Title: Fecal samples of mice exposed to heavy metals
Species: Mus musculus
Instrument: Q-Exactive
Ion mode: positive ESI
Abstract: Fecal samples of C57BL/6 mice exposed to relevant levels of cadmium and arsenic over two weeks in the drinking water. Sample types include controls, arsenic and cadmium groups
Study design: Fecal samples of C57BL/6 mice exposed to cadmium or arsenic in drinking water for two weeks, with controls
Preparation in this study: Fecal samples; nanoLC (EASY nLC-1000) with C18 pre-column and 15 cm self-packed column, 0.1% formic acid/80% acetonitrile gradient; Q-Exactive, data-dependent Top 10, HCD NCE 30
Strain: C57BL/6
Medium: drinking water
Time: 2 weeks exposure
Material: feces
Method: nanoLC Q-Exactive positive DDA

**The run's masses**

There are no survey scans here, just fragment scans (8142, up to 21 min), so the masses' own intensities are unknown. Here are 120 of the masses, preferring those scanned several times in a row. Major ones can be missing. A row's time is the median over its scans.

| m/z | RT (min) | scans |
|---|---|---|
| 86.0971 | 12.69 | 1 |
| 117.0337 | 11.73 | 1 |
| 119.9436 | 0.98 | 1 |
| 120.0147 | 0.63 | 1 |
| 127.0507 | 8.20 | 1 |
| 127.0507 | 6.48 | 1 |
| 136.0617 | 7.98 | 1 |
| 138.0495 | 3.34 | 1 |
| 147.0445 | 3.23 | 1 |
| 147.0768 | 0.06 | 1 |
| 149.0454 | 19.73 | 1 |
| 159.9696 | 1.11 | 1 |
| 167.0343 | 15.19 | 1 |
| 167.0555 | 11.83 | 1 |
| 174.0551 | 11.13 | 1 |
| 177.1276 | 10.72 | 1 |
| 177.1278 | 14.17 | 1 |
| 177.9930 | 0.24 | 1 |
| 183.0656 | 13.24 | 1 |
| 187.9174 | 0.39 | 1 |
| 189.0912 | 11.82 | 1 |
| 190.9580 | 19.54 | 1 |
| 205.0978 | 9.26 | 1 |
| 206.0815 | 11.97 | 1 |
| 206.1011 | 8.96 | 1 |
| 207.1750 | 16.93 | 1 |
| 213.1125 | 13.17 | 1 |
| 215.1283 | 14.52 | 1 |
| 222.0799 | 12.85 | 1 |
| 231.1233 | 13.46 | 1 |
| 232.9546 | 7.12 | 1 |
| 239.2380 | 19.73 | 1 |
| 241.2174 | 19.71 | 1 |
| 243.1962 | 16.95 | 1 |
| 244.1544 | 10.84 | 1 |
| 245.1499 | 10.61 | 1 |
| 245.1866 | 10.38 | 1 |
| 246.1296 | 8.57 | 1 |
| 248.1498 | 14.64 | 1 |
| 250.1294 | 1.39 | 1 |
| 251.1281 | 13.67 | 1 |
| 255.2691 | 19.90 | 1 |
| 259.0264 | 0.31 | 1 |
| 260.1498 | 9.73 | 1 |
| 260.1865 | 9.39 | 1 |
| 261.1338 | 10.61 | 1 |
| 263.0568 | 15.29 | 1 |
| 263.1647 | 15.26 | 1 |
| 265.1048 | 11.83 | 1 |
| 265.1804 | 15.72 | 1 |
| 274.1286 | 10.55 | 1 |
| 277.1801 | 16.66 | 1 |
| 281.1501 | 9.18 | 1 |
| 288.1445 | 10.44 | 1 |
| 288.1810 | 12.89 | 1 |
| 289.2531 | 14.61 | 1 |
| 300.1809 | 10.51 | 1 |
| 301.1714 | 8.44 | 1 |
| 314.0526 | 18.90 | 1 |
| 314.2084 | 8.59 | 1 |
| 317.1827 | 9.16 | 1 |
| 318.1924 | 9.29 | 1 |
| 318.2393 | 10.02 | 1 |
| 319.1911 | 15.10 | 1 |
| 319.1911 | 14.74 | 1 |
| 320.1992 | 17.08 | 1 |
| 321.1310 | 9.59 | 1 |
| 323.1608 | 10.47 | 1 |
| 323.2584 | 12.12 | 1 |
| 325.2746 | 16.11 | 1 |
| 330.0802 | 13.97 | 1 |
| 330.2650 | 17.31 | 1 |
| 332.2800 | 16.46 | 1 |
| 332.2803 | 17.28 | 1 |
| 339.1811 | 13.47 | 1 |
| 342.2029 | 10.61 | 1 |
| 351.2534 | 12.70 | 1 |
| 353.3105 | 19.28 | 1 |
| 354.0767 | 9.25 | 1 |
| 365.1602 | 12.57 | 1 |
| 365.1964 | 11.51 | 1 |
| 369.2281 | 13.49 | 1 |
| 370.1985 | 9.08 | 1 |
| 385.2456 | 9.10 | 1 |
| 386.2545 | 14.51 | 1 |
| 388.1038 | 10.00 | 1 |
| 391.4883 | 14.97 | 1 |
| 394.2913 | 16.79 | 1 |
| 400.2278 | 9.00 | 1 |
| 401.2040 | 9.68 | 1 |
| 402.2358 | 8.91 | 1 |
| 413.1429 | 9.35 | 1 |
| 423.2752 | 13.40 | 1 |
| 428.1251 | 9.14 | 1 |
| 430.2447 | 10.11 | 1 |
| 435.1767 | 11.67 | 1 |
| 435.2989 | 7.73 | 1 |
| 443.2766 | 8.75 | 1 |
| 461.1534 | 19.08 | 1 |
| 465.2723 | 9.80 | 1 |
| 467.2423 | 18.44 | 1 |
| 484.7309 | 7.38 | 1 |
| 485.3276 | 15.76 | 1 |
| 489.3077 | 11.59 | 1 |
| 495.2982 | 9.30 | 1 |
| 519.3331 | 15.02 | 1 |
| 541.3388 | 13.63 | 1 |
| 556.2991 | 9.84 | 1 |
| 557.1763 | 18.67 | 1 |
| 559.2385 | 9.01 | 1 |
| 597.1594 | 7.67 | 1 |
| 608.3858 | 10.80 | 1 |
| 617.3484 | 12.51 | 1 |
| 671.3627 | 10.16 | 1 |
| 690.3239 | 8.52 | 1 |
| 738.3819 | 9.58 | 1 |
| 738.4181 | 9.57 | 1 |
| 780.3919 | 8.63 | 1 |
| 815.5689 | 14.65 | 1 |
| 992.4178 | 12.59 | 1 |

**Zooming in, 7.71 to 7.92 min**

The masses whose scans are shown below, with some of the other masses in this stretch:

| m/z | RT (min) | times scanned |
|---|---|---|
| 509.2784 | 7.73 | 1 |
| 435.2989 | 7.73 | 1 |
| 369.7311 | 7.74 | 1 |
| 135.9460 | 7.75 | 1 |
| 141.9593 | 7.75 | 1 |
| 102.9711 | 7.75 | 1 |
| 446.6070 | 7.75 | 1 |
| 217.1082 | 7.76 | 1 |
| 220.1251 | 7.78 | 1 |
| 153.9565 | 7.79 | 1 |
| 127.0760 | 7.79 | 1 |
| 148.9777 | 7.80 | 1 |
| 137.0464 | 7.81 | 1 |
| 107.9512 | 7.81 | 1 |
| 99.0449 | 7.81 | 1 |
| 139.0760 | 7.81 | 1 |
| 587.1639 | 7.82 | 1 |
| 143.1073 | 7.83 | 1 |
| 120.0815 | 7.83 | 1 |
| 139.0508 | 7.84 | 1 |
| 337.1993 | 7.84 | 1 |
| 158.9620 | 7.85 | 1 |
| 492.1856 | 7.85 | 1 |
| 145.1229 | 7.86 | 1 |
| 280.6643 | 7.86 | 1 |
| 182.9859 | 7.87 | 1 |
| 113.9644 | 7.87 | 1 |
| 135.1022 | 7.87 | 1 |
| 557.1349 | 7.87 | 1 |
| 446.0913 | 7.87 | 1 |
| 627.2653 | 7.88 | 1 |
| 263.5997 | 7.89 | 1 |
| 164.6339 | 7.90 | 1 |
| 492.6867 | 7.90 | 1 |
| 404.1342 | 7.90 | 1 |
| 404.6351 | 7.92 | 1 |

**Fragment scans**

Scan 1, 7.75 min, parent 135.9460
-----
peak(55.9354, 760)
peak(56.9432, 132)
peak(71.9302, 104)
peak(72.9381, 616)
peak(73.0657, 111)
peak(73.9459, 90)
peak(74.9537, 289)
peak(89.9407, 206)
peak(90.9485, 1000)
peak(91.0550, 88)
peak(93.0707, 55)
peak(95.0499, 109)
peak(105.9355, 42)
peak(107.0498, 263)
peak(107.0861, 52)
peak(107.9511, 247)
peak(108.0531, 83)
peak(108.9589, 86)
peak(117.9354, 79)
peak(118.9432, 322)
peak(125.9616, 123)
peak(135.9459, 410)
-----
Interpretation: Likely inorganic or metal-containing ion. (p = 0.80)

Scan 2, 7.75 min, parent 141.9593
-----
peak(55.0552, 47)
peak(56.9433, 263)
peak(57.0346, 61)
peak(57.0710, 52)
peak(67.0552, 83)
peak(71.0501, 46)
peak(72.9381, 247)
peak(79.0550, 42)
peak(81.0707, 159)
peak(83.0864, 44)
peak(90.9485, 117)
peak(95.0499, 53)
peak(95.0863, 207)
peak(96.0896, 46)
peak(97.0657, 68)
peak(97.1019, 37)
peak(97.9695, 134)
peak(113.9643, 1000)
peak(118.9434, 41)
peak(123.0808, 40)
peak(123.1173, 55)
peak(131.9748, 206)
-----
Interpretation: Reads as iron adduct ion (FeC3H4NO2+). (p = 0.97)

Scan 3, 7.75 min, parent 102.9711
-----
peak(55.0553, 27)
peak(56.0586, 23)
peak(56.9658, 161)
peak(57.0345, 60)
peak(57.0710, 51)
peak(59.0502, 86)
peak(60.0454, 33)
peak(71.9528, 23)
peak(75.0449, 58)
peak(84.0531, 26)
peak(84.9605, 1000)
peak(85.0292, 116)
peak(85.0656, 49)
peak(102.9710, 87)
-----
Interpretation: Mass differences fit H2O to 84.9605, CH2O2 to 56.9658.

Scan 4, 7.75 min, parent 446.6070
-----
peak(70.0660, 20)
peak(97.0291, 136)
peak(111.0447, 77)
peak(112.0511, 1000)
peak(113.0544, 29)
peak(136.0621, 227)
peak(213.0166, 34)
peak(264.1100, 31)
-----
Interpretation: Small ions: 112.0511 C4H6N3O+, 111.0447 C6H7O2+, 97.0291 C5H5O2+.

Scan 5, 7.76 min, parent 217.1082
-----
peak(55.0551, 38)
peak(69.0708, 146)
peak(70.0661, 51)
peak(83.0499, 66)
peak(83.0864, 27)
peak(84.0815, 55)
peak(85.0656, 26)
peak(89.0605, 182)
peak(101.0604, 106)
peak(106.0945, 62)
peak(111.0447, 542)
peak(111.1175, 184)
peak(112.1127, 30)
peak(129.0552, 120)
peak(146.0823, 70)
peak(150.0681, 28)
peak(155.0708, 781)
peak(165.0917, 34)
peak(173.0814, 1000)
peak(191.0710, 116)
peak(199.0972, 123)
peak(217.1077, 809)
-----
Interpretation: Likely formula C10H16O5 ([M+H]+, ion C10H17O5+). (p = 0.79).
Structure candidates, most likely first:
- Lactone G (AA-DEG), O=C1CCCCC(=O)OCCOCCO1 as [M+H]+ 0.38
- bis(2-hydroxyethyl) hexanedioate, O=C(CCCCC(=O)OCCO)OCCO as [M+H-H2O]+ 0.08
- other 0.54
Fragment ions:
- 69.0708 = C5H9+
- 83.0499 = C5H7O+
- 89.0605 = C4H9O2+
- 101.0604 = C5H9O2+
- 111.0447 = C6H7O2+
- 111.1175 = C8H15+
- 129.0552 = C6H9O3+ (C4H8O2 lost)
- 155.0708 = C8H11O3+ (C2H6O2 lost)
- 173.0814 = C8H13O4+ (C2H4O lost)
- 199.0972 = C10H15O4+ (H2O lost)
- 217.1077 = C10H17O5+ precursor

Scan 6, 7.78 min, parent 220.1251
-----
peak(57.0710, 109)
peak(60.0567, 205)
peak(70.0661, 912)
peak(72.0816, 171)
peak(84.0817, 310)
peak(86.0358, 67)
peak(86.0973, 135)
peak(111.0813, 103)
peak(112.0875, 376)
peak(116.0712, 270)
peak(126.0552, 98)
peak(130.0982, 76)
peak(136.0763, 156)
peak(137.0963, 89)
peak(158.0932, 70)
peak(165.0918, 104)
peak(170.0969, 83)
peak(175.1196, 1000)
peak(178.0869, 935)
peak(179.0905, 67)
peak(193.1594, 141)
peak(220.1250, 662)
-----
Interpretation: Small ions: 130.0982 C5H12N3O+, 112.0875 C5H10N3+.

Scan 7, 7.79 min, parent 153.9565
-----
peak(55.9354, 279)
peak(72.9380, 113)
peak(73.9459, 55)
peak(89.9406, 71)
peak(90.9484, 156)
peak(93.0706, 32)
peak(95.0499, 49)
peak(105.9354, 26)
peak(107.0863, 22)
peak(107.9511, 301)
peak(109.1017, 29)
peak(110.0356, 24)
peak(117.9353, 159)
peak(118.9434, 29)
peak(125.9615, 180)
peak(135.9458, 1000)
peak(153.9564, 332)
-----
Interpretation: Likely inorganic or metal-containing ion. (p = 0.80)

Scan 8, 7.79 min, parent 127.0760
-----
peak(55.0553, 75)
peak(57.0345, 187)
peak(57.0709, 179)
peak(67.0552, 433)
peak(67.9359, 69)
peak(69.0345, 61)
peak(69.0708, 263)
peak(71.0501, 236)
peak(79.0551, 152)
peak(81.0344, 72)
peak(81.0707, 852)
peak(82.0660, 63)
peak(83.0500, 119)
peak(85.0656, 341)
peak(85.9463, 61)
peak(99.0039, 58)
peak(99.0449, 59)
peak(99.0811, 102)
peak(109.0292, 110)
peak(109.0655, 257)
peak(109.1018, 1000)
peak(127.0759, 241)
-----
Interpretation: Likely formula C7H10O2 ([M+H]+, ion C7H11O2+). (p = 0.89).
Fragment ions:
- 55.0553 = C4H7+ (C3H4O2 lost)
- 57.0345 = C3H5O+ (C4H6O lost)
- 57.0709 = C4H9+ (C3H2O2 lost)
- 67.0552 = C5H7+ (C2H4O2 lost)
- 69.0345 = C4H5O+ (C3H6O lost)
- 69.0708 = C5H9+ (C2H2O2 lost)
- 71.0501 = C4H7O+ (C3H4O lost)
- 79.0551 = C6H7+ (CH4O2 lost)
- 81.0344 = C5H5O+ (C2H6O lost)
- 81.0707 = C6H9+ (CH2O2 lost)
- 83.0500 = C5H7O+ (C2H4O lost)
- 85.0656 = C5H9O+ (C2H2O lost)
- 99.0449 = C5H7O2+ (C2H4 lost)
- 99.0811 = C6H11O+ (CO lost)
- 109.0655 = C7H9O+ (H2O lost)
- 127.0759 = C7H11O2+ precursor

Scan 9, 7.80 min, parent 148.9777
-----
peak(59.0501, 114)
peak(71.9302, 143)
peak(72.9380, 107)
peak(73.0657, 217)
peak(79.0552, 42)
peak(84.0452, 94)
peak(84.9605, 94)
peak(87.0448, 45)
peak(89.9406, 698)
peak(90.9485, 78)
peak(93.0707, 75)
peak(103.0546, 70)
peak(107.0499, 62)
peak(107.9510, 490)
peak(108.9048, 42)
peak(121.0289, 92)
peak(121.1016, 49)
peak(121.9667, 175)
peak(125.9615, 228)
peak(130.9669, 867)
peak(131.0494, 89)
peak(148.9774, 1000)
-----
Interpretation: Reads as iron adduct ion (FeC2H7NO3+). (p = 0.97)

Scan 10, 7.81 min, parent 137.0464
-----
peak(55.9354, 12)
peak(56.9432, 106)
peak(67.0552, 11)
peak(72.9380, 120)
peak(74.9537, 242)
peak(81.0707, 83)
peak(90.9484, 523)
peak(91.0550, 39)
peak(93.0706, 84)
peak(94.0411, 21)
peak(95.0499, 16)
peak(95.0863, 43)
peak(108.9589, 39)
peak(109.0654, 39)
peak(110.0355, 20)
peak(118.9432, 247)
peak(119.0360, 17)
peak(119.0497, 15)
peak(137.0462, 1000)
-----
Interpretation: Best ion formula, uncertain: C5H5N4O+. Much of the strong signal is not assigned to this ion.

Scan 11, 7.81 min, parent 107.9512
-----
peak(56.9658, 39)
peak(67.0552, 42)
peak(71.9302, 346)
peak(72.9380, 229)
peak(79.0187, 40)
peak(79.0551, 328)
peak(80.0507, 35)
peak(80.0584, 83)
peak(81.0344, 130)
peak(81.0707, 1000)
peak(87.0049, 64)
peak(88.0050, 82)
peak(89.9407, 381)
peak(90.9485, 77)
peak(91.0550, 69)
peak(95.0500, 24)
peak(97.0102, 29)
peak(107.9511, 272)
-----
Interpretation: Reads as iron adduct ion (FeH4O3+). (p = 0.97)

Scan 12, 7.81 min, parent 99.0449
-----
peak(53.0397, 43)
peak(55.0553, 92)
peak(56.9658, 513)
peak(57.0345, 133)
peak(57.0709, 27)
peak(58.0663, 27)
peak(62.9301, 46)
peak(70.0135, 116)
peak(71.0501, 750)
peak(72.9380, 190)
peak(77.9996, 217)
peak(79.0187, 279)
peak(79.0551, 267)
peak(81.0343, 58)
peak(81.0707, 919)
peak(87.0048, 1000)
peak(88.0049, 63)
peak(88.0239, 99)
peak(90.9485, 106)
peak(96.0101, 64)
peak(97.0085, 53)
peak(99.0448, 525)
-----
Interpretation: Best ion formula, uncertain: C5H7O2+. Much of the strong signal is not assigned to this ion.

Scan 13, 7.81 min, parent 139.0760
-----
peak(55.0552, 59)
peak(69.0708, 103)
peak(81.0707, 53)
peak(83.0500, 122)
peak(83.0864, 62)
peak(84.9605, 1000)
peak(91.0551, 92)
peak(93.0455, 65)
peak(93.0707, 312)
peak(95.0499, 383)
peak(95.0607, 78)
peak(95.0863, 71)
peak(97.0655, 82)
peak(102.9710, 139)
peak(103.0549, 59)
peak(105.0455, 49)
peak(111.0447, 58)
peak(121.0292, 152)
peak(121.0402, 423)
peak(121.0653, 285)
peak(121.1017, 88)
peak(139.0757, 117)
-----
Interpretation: Likely formula C8H10O2 ([M+H]+, ion C8H11O2+).

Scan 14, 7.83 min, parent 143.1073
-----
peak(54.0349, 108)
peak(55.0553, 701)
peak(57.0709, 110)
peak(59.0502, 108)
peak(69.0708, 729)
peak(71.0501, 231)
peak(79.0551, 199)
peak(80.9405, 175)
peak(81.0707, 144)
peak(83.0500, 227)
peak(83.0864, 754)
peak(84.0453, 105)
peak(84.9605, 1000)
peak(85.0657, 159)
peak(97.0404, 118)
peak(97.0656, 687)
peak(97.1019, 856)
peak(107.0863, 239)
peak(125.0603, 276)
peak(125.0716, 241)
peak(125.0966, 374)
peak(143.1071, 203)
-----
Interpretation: Likely formula C8H14O2 ([M+H]+, ion C8H15O2+). (p = 0.84).
Fragment ions:
- 55.0553 = C4H7+ (C4H8O2 lost)
- 57.0709 = C4H9+ (C4H6O2 lost)
- 59.0502 = C3H7O+ (C5H8O lost)
- 69.0708 = C5H9+ (C3H6O2 lost)
- 71.0501 = C4H7O+ (C4H8O lost)
- 79.0551 = C6H7+
- 81.0707 = C6H9+ (C2H6O2 lost)
- 83.0500 = C5H7O+ (C3H8O lost)
- 83.0864 = C6H11+ (C2H4O2 lost)
- 85.0657 = C5H9O+ (C3H6O lost)
- 97.0656 = C6H9O+ (C2H6O lost)
- 97.1019 = C7H13+ (CH2O2 lost)
- 107.0863 = C8H11+ (2 H2O lost)
- 125.0966 = C8H13O+ (H2O lost)
- 143.1071 = C8H15O2+ precursor

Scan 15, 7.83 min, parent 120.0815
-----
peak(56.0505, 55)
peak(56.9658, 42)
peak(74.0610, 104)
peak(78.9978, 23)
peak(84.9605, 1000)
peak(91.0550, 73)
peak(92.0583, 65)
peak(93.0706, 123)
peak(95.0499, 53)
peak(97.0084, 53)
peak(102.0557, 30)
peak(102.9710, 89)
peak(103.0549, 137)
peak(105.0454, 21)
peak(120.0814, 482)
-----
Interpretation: Composition C8H10N+; not identified further. Much of the strong signal is not assigned to this ion.

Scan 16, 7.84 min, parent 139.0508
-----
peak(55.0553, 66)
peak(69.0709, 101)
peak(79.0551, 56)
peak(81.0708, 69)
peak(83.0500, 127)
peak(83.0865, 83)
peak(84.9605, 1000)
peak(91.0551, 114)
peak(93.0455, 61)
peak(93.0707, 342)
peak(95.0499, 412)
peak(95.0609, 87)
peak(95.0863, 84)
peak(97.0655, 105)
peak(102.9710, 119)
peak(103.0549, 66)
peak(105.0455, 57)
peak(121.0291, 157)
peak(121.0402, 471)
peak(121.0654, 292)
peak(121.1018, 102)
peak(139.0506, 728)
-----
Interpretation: Likely formula C6H6N2O2 ([M+H]+, ion C6H7N2O2+). Much of the strong signal is not assigned to this ion.

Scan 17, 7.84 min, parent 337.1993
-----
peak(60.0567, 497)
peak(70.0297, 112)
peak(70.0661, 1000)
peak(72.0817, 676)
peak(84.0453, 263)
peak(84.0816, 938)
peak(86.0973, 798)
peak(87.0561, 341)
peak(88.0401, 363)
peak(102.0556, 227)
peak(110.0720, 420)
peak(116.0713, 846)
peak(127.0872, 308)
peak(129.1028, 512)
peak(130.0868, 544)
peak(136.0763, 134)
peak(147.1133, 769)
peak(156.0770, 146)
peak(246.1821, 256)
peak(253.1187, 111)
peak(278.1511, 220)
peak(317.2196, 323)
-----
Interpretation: Formula candidates: C15H25N6O3+ 0.50. The first would be C15H24N6O3 as [M+H]+. If C15H25N6O3+: peaks explained: 278.1511 C14H20N3O3+, 156.0770 C6H10N3O2+, 147.1133 C6H15N2O2+, 136.0763 C8H10NO+, 130.0868 C6H12NO2+, 129.1028 C6H13N2O+, 127.0872 C6H11N2O+, 116.0713 C5H10NO2+, 110.0720 C5H8N3+, 102.0556 C4H8NO2+, 88.0401 C3H6NO2+, 87.0561 C3H7N2O+, 86.0973 C5H12N+, 84.0816 C5H10N+, 84.0453 C4H6NO+, 72.0817 C4H10N+, 70.0661 C4H8N+, 70.0297 C3H4NO+.

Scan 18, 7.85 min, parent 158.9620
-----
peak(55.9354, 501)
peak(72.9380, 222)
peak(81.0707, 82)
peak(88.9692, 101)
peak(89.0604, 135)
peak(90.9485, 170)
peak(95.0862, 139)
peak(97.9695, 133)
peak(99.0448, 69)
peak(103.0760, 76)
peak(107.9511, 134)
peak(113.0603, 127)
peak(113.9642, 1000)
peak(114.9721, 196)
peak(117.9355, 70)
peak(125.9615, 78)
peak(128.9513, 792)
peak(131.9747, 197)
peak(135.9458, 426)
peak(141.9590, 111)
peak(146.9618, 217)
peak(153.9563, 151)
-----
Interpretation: Likely salt cluster ion. (p = 0.80)

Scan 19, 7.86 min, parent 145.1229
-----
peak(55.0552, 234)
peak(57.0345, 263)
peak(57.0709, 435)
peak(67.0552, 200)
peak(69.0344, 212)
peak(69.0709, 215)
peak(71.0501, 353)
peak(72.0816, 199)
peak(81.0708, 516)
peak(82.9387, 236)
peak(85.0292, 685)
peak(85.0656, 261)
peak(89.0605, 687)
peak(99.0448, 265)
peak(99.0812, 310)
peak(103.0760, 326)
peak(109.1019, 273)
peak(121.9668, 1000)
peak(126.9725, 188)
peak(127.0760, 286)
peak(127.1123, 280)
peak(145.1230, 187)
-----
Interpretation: Likely formula C8H16O2 ([M+H]+, ion C8H17O2+). (p = 0.96).
Structure candidates for C8H16O2 [M+H]+, most likely first:
- octanoate, CCCCCCCC(=O)O 0.25
- 5-Methylheptanoic acid, CCC(C)CCCC(=O)O 0.05
- other 0.70
Fragment ions:
- 55.0552 = C4H7+ (C4H10O2 lost)
- 57.0345 = C3H5O+ (C5H12O lost)
- 57.0709 = C4H9+ (C4H8O2 lost)
- 67.0552 = C5H7+
- 69.0344 = C4H5O+
- 69.0709 = C5H9+ (C3H8O2 lost)
- 71.0501 = C4H7O+ (C4H10O lost)
- 81.0708 = C6H9+
- 85.0656 = C5H9O+ (C3H8O lost)
- 99.0812 = C6H11O+ (C2H6O lost)
- 103.0760 = C5H11O2+ (C3H6 lost)
- 109.1019 = C8H13+ (2 H2O lost)
- 127.1123 = C8H15O+ (H2O lost)
- 145.1230 = C8H17O2+ precursor

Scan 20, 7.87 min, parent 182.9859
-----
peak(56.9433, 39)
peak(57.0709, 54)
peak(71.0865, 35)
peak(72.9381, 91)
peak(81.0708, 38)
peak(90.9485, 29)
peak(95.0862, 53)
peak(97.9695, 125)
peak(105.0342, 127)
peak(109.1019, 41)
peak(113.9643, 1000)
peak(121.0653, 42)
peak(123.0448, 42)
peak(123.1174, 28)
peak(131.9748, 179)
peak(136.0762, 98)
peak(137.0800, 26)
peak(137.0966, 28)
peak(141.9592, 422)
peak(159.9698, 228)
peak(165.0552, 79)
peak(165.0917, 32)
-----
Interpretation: Likely inorganic or metal-containing ion. (p = 0.80)

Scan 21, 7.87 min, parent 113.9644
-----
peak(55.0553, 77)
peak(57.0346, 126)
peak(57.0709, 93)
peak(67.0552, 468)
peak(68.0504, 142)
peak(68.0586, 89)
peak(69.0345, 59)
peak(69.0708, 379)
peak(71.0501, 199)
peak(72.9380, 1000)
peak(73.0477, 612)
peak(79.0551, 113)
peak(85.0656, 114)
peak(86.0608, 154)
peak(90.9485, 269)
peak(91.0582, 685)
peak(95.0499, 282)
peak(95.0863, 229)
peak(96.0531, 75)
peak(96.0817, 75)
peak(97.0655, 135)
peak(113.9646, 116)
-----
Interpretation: Reads as iron adduct ion (FeC2H4NO+). A better scan would help confirm this. (p = 0.95)

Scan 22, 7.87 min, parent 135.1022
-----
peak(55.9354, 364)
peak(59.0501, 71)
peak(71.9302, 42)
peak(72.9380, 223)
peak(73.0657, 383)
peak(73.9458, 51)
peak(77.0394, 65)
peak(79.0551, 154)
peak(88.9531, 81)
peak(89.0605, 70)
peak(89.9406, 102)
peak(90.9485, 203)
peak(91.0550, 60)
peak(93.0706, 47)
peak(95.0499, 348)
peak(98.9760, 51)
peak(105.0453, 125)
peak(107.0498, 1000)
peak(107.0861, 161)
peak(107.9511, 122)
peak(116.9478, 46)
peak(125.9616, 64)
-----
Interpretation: Likely formula C6H14O3 ([M+H]+, ion C6H15O3+). Much of the strong signal is not assigned to this ion.

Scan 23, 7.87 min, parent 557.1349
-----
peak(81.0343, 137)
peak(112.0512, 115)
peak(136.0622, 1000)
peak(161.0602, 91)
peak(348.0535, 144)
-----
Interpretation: [M+H]+ of C19H25N8O8PS; a weak lead is Nc1ccn(C2CC(OP(O)(=S)OCC3OC(n4cnc5c(N)ncnc54)CC3O)C(CO)O2)c(=O)n1 or something close to it. (p = 0.51).
Structure candidates for C19H25N8O8PS [M+H]+, most likely first:
- Nc1ccn(C2CC(OP(O)(=S)OCC3OC(n4cnc5c(N)ncnc54)CC3O)C(CO)O2)c(=O)n1 0.22
- Nc1ccn(C2CC(OP(O)(=S)OC3CC(n4cnc5c(N)ncnc54)OC3CO)C(CO)O2)c(=O)n1 0.04
- other 0.74
Fragment ions:
- 81.0343 = C5H5O+
- 112.0512 = C4H6N3O+
- 136.0622 = C5H6N5+

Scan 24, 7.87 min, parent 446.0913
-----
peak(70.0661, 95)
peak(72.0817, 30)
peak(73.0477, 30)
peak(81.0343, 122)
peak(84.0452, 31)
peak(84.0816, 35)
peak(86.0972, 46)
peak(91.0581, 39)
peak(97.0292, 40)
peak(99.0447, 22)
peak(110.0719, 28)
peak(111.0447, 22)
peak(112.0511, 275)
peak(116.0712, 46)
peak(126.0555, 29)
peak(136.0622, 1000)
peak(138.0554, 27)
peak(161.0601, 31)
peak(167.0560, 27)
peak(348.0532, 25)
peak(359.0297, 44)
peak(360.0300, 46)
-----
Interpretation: Small ions: 112.0511 C4H6N3O+, 81.0343 C5H5O+, 70.0661 C4H8N+.

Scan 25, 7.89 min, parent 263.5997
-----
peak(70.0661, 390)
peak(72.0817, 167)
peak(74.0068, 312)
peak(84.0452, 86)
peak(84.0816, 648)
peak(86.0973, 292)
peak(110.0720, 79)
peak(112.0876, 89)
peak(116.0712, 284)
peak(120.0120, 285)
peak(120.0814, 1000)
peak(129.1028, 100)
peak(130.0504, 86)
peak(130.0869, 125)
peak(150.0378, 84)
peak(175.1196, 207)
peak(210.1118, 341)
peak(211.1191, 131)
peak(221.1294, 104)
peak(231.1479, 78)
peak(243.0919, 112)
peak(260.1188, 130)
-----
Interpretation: Not annotated.

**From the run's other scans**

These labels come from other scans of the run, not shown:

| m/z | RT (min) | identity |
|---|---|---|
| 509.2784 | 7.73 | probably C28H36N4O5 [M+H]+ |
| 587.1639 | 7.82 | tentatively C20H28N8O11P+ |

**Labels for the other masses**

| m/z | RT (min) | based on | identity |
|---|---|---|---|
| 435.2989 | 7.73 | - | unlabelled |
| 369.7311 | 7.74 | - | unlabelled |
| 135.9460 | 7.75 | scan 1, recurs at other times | probably an inorganic or metal-containing ion (perhaps background, or a peak's tail) |
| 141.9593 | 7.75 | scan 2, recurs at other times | probably an iron adduct ion (perhaps background, or a peak's tail) |
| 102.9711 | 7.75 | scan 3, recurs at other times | unlabelled (perhaps background, or a peak's tail) |
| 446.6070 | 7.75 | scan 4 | unlabelled |
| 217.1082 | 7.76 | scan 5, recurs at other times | probably C10H16O5 [M+H]+ (perhaps background, or a peak's tail) |
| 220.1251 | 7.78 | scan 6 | unlabelled |
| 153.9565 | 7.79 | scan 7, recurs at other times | probably an inorganic or metal-containing ion (perhaps background, or a peak's tail) |
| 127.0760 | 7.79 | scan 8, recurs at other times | probably C7H10O2 [M+H]+ (perhaps background, or a peak's tail) |
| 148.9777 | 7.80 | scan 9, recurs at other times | probably an iron adduct ion (perhaps background, or a peak's tail) |
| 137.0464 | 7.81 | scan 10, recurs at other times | tentatively C5H5N4O+ (the spectrum may be mixed) (perhaps background, or a peak's tail) |
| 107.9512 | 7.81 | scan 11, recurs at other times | probably an iron adduct ion (perhaps background, or a peak's tail) |
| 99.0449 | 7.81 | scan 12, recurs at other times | tentatively C5H7O2+ (the spectrum may be mixed) (perhaps background, or a peak's tail) |
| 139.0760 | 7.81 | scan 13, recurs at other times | probably C8H10O2 [M+H]+ (perhaps background, or a peak's tail) |
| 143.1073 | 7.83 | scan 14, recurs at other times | probably C8H14O2 [M+H]+ (perhaps background, or a peak's tail) |
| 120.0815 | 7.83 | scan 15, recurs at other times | probably C8H10N+ (the spectrum may be mixed) (perhaps background, or a peak's tail) |
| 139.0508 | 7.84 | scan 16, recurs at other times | probably C6H6N2O2 [M+H]+ (the spectrum may be mixed) (perhaps background, or a peak's tail) |
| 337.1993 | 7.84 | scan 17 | unlabelled |
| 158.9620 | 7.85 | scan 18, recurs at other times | probably a salt cluster ion (perhaps background, or a peak's tail) |
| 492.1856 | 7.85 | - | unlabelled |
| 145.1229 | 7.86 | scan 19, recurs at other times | probably C8H16O2 [M+H]+ (perhaps background, or a peak's tail) |
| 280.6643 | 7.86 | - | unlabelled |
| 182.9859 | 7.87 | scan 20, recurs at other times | probably an inorganic or metal-containing ion (perhaps background, or a peak's tail) |
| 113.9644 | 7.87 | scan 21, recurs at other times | probably an iron adduct ion (perhaps background, or a peak's tail) |
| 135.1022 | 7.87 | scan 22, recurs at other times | probably C6H14O3 [M+H]+ (the spectrum may be mixed) (perhaps background, or a peak's tail) |
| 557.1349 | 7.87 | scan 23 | tentatively Nc1ccn(C2CC(OP(O)(=S)OCC3OC(n4cnc5c(N)ncnc54)CC3O)C(CO)O2)c(=O)n1 or an isomer, C19H25N8O8PS [M+H]+ |
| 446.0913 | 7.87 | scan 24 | unlabelled |
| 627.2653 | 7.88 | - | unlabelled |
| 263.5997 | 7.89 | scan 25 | unlabelled |
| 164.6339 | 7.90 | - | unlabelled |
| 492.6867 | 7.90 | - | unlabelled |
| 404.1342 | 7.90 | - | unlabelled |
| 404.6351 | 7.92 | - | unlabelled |